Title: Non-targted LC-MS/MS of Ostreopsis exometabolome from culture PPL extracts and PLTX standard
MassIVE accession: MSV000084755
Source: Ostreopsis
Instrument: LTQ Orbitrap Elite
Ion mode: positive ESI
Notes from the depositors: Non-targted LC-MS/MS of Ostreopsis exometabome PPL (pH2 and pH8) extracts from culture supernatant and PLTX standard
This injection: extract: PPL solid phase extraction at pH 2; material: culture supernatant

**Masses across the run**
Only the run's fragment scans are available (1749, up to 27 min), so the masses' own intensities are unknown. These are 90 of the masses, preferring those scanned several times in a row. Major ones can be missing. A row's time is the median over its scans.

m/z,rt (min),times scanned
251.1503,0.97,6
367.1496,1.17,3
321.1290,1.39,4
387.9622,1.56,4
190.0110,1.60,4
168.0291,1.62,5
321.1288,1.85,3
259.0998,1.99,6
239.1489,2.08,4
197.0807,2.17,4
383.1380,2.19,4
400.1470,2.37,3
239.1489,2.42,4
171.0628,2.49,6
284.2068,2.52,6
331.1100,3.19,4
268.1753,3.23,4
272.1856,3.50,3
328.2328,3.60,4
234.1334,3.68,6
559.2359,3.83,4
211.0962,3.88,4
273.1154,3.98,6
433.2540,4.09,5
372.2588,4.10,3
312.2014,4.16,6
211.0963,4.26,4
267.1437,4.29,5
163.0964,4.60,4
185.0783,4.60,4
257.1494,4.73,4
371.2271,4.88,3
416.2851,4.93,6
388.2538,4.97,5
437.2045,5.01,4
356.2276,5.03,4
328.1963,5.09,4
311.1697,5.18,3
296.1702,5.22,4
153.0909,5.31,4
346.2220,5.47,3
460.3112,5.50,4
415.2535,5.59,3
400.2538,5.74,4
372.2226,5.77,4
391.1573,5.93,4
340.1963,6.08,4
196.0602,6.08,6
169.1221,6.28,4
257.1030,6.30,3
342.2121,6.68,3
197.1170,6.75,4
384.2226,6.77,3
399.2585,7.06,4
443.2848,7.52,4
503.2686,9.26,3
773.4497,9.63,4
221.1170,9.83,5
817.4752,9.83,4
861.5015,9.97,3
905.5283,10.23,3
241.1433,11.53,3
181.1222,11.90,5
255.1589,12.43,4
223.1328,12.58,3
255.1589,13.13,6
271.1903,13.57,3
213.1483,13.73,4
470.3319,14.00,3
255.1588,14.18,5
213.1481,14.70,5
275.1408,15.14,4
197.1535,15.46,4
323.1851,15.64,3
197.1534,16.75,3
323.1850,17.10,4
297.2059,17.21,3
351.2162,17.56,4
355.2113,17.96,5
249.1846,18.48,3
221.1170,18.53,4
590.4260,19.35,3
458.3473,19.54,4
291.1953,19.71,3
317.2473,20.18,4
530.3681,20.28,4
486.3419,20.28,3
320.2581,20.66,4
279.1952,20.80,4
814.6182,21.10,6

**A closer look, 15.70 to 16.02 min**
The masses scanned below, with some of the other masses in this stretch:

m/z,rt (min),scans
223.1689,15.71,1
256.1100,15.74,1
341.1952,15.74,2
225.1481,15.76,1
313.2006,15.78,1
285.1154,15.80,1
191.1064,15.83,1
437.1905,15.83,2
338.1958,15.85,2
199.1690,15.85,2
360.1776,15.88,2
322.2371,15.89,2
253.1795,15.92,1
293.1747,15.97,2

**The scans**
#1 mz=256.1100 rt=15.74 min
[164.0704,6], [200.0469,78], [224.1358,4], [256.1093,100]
Likely formula C13H18ClNO2 ([M+H]+, ion C13H19ClNO2+).
Peak assignments: 256.1093: C13H19ClNO2+ (precursor); 200.0469: C9H11ClNO2+; 164.0704: C9H10NO2+

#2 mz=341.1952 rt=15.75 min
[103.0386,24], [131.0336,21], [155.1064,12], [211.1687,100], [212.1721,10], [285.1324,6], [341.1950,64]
Ion formula probably C18H29O6+. Another ion of the same compound would help confirm this.
Peak assignments: 341.1950: C18H29O6+ (precursor); 285.1324: C14H21O6+; 211.1687: C13H23O2+; 155.1064: C9H15O2+; 131.0336: C5H7O4+; 103.0386: C4H7O3+

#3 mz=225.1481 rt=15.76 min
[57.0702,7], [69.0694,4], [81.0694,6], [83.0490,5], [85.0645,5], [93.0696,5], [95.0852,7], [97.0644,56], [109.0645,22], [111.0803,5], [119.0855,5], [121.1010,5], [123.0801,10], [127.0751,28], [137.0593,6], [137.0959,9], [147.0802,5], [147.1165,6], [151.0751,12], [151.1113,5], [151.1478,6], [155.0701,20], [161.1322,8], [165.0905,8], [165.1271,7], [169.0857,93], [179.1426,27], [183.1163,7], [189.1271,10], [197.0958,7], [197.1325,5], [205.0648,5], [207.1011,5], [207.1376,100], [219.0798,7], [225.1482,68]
Likely formula C13H20O3 ([M+H]+, ion C13H21O3+).
Peak assignments: 225.1482: C13H21O3+ (precursor); 207.1376: C13H19O2+; 189.1271: C13H17O+; 179.1426: C12H19O+; 169.0857: C9H13O3+; 165.1271: C11H17O+; 165.0905: C10H13O2+; 161.1322: C12H17+; 155.0701: C8H11O3+; 151.1478: C11H19+; 151.1113: C10H15O+; 151.0751: C9H11O2+; 147.1165: C11H15+; 147.0802: C10H11O+; 137.0959: C9H13O+; 137.0593: C8H9O2+; 127.0751: C7H11O2+; 123.0801: C8H11O+; 121.1010: C9H13+; 119.0855: C9H11+; 111.0803: C7H11O+; 109.0645: C7H9O+; 97.0644: C6H9O+; 95.0852: C7H11+; 93.0696: C7H9+; 85.0645: C5H9O+; 83.0490: C5H7O+; 81.0694: C6H9+; 69.0694: C5H9+; 57.0702: C4H9+

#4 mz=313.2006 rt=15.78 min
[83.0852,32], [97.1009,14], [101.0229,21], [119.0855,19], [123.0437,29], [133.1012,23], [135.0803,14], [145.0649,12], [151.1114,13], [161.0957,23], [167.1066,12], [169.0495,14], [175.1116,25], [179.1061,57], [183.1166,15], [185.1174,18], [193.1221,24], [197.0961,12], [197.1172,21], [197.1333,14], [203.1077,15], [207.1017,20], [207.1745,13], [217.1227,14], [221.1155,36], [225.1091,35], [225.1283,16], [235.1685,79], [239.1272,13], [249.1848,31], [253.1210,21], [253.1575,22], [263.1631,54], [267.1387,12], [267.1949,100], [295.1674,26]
Likely formula C17H28O5 ([M+H]+, ion C17H29O5+).
Peak assignments: 267.1949: C16H27O3+; 263.1631: C16H23O3+; 249.1848: C16H25O2+; 239.1272: C13H19O4+; 235.1685: C15H23O2+; 217.1227: C14H17O2+; 207.1745: C14H23O+; 197.1172: C11H17O3+; 197.0961: C14H13O+; 193.1221: C12H17O2+; 185.1174: C10H17O3+; 183.1166: C14H15+; 179.1061: C11H15O2+; 169.0495: C8H9O4+; 167.1066: C10H15O2+; 161.0957: C11H13O+; 151.1114: C10H15O+; 145.0649: C10H9O+; 135.0803: C9H11O+; 133.1012: C10H13+; 123.0437: C7H7O2+; 119.0855: C9H11+; 101.0229: C4H5O3+; 97.1009: C7H13+; 83.0852: C6H11+

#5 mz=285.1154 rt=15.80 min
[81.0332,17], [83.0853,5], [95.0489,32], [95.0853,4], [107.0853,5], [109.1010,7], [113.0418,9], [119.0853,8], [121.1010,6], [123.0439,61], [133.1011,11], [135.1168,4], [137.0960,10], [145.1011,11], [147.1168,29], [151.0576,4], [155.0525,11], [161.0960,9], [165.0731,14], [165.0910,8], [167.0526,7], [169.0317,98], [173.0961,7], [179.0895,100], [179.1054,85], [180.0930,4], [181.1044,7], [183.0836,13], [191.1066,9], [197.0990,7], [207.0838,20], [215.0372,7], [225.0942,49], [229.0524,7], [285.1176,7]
Ion formula probably C14H21O4S+.
Peak assignments: 285.1176: C14H21O4S+ (precursor); 229.0524: C10H13O4S+; 225.0942: C12H17O2S+; 215.0372: C9H11O4S+; 207.0838: C12H15OS+; 197.0990: C11H17OS+; 191.1066: C12H15O2+; 183.0836: C10H15OS+; 181.1044: C11H17S+; 179.1054: C11H15O2+; 179.0895: C11H15S+; 173.0961: C12H13O+; 169.0317: C8H9O2S+; 167.0526: C9H11OS+; 165.0910: C10H13O2+; 165.0731: C10H13S+; 161.0960: C11H13O+; 155.0525: C8H11OS+; 151.0576: C9H11S+; 147.1168: C11H15+; 145.1011: C11H13+; 137.0960: C9H13O+; 135.1168: C10H15+; 133.1011: C10H13+; 123.0439: C7H7O2+; 121.1010: C9H13+; 119.0853: C9H11+; 113.0418: C6H9S+; 109.1010: C8H13+; 107.0853: C8H11+; 95.0853: C7H11+; 95.0489: C6H7O+; 83.0853: C6H11+; 81.0332: C5H5O+

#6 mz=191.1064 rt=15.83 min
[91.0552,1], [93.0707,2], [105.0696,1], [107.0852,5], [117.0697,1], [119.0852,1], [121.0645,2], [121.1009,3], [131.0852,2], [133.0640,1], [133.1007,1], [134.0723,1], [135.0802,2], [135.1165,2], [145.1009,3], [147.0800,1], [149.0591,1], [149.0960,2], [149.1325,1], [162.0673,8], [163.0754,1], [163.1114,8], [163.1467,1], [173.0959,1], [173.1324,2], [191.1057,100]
Composition C12H15O2+; not identified further.
Peak assignments: 191.1057: C12H15O2+ (precursor); 173.0959: C12H13O+; 163.1114: C11H15O+; 163.0754: C10H11O2+; 162.0673: C10H10O2+•; 149.0960: C10H13O+; 149.0591: C9H9O2+; 147.0800: C10H11O+; 145.1009: C11H13+; 135.1165: C10H15+; 135.0802: C9H11O+; 134.0723: C9H10O+•; 133.1007: C10H13+; 133.0640: C9H9O+; 131.0852: C10H11+; 121.1009: C9H13+; 121.0645: C8H9O+; 119.0852: C9H11+; 117.0697: C9H9+; 107.0852: C8H11+; 105.0696: C8H9+

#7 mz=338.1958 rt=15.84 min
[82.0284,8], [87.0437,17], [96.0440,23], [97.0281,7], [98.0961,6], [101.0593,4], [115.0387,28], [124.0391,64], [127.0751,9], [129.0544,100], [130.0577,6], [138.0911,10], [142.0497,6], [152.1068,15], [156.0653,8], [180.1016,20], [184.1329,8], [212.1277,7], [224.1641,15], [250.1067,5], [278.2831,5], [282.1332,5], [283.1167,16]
Composition C18H28NO5+; not identified further.
Peak assignments: 282.1332: C14H20NO5+; 250.1067: C13H16NO4+; 224.1641: C13H22NO2+; 212.1277: C11H18NO3+; 184.1329: C10H18NO2+; 180.1016: C10H14NO2+; 156.0653: C7H10NO3+; 152.1068: C9H14NO+; 142.0497: C6H8NO3+; 138.0911: C8H12NO+; 129.0544: C6H9O3+; 127.0751: C7H11O2+; 124.0391: C6H6NO2+; 115.0387: C5H7O3+; 101.0593: C5H9O2+; 98.0961: C6H12N+; 97.0281: C5H5O2+; 96.0440: C5H6NO+; 87.0437: C4H7O2+; 82.0284: C4H4NO+

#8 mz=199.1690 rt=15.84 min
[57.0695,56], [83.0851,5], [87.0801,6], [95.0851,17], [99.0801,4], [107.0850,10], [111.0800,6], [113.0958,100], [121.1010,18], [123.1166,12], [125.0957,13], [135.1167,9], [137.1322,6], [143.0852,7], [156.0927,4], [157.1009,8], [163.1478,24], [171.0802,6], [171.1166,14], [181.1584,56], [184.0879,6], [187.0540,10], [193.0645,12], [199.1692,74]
Composition C12H23O2+; not identified further.
Peak assignments: 199.1692: C12H23O2+ (precursor); 181.1584: C12H21O+; 163.1478: C12H19+; 137.1322: C10H17+; 135.1167: C10H15+; 125.0957: C8H13O+; 123.1166: C9H15+; 121.1010: C9H13+; 113.0958: C7H13O+; 111.0800: C7H11O+; 107.0850: C8H11+; 99.0801: C6H11O+; 95.0851: C7H11+; 87.0801: C5H11O+; 83.0851: C6H11+; 57.0695: C4H9+

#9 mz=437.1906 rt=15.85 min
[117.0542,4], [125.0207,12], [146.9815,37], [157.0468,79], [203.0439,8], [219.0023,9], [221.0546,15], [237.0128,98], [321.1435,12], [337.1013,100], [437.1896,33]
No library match. Ranked ion formulas (unconfirmed): C17H35NaO9P+ 0.16.

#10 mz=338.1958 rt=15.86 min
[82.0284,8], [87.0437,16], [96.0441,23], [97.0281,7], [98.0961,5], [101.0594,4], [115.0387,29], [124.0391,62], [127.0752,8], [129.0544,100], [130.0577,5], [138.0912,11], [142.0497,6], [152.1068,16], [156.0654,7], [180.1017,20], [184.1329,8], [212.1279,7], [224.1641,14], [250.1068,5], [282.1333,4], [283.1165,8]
Composition C18H28NO5+; not identified further.
Peak assignments: 282.1333: C14H20NO5+; 250.1068: C13H16NO4+; 224.1641: C13H22NO2+; 212.1279: C11H18NO3+; 184.1329: C10H18NO2+; 180.1017: C10H14NO2+; 156.0654: C7H10NO3+; 152.1068: C9H14NO+; 142.0497: C6H8NO3+; 138.0912: C8H12NO+; 129.0544: C6H9O3+; 127.0752: C7H11O2+; 124.0391: C6H6NO2+; 115.0387: C5H7O3+; 101.0594: C5H9O2+; 98.0961: C6H12N+; 97.0281: C5H5O2+; 96.0441: C5H6NO+; 87.0437: C4H7O2+; 82.0284: C4H4NO+

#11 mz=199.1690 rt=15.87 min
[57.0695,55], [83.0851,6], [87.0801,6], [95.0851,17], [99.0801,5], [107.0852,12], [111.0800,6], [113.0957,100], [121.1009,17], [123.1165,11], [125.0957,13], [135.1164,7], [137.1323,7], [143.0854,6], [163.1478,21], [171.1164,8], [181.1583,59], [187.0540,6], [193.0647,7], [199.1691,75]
Composition C12H23O2+; not identified further.
Peak assignments: 199.1691: C12H23O2+ (precursor); 181.1583: C12H21O+; 163.1478: C12H19+; 137.1323: C10H17+; 135.1164: C10H15+; 125.0957: C8H13O+; 123.1165: C9H15+; 121.1009: C9H13+; 113.0957: C7H13O+; 111.0800: C7H11O+; 107.0852: C8H11+; 99.0801: C6H11O+; 95.0851: C7H11+; 87.0801: C5H11O+; 83.0851: C6H11+; 57.0695: C4H9+

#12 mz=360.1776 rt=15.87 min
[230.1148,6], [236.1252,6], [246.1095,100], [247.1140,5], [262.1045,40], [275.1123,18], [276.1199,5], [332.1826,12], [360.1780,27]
Ion formula probably C18H27NNaO5+.
Peak assignments: 360.1780: C18H27NNaO5+ (precursor); 332.1826: C17H27NNaO4+; 276.1199: C13H19NNaO4+; 275.1123: C13H18NNaO4+•; 262.1045: C12H17NNaO4+; 246.1095: C12H17NNaO3+; 236.1252: C11H19NNaO3+; 230.1148: C12H17NNaO2+

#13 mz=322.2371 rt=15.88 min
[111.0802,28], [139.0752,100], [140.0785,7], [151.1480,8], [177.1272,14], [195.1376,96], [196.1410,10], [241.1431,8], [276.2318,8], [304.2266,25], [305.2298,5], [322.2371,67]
Likely formula C19H31NO3 ([M+H]+, ion C19H32NO3+).
Peak assignments: 322.2371: C19H32NO3+ (precursor); 304.2266: C19H30NO2+; 276.2318: C18H30NO+; 195.1376: C12H19O2+; 177.1272: C12H17O+; 151.1480: C11H19+; 139.0752: C8H11O2+; 111.0802: C7H11O+

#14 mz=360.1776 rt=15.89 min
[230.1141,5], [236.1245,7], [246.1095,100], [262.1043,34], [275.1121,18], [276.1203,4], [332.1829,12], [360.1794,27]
Ion formula probably C18H27NNaO5+.
Peak assignments: 360.1794: C18H27NNaO5+ (precursor); 332.1829: C17H27NNaO4+; 276.1203: C13H19NNaO4+; 275.1121: C13H18NNaO4+•; 262.1043: C12H17NNaO4+; 246.1095: C12H17NNaO3+; 236.1245: C11H19NNaO3+; 230.1141: C12H17NNaO2+

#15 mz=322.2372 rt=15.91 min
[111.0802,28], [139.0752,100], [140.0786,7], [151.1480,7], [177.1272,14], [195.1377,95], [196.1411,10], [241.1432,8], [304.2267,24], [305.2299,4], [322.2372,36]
Likely formula C19H31NO3 ([M+H]+, ion C19H32NO3+).
Peak assignments: 322.2372: C19H32NO3+ (precursor); 304.2267: C19H30NO2+; 195.1377: C12H19O2+; 177.1272: C12H17O+; 151.1480: C11H19+; 139.0752: C8H11O2+; 111.0802: C7H11O+

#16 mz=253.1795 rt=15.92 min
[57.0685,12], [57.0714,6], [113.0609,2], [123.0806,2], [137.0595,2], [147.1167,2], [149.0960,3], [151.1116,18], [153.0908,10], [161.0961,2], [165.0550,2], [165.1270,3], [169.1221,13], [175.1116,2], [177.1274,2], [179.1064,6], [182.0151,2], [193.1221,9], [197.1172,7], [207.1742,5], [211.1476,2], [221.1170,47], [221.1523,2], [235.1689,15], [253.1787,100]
Likely formula C15H24O3 ([M+H]+, ion C15H25O3+).
Peak assignments: 253.1787: C15H25O3+ (precursor); 235.1689: C15H23O2+; 221.1523: C14H21O2+; 207.1742: C14H23O+; 197.1172: C11H17O3+; 193.1221: C12H17O2+; 179.1064: C11H15O2+; 177.1274: C12H17O+; 175.1116: C12H15O+; 169.1221: C10H17O2+; 165.1270: C11H17O+; 153.0908: C9H13O2+; 151.1116: C10H15O+; 149.0960: C10H13O+; 147.1167: C11H15+; 137.0595: C8H9O2+; 123.0806: C8H11O+

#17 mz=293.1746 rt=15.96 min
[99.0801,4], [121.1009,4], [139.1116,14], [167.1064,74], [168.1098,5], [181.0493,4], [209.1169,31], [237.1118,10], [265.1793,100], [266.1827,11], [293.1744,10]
Composition C17H25O4+; not identified further.
Peak assignments: 293.1744: C17H25O4+ (precursor); 265.1793: C16H25O3+; 237.1118: C13H17O4+; 209.1169: C12H17O3+; 181.0493: C9H9O4+; 167.1064: C10H15O2+; 139.1116: C9H15O+; 121.1009: C9H13+; 99.0801: C6H11O+

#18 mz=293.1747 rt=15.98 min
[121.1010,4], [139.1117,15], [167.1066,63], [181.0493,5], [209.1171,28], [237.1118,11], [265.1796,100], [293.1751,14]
Composition C17H25O4+; not identified further.
Peak assignments: 293.1751: C17H25O4+ (precursor); 265.1796: C16H25O3+; 237.1118: C13H17O4+; 209.1171: C12H17O3+; 181.0493: C9H9O4+; 167.1066: C10H15O2+; 139.1117: C9H15O+; 121.1010: C9H13+

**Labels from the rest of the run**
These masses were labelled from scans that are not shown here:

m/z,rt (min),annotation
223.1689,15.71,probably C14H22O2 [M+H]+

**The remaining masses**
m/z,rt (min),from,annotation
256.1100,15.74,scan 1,probably C13H18ClNO2 [M+H]+
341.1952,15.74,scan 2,tentatively C18H29O6+
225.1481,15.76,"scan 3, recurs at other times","probably C13H20O3 [M+H]+ (perhaps background, or a peak's tail)"
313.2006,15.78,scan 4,probably C17H28O5 [M+H]+
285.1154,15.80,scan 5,tentatively C14H21O4S+
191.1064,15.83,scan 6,C12H15O2+
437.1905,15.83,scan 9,unassigned
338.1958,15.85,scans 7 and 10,C18H28NO5+
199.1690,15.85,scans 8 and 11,C12H23O2+
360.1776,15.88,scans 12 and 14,tentatively C18H27NNaO5+
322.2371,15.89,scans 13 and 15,probably C19H31NO3 [M+H]+
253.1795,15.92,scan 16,probably C15H24O3 [M+H]+
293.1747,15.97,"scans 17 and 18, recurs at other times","C17H25O4+ (perhaps background, or a peak's tail)"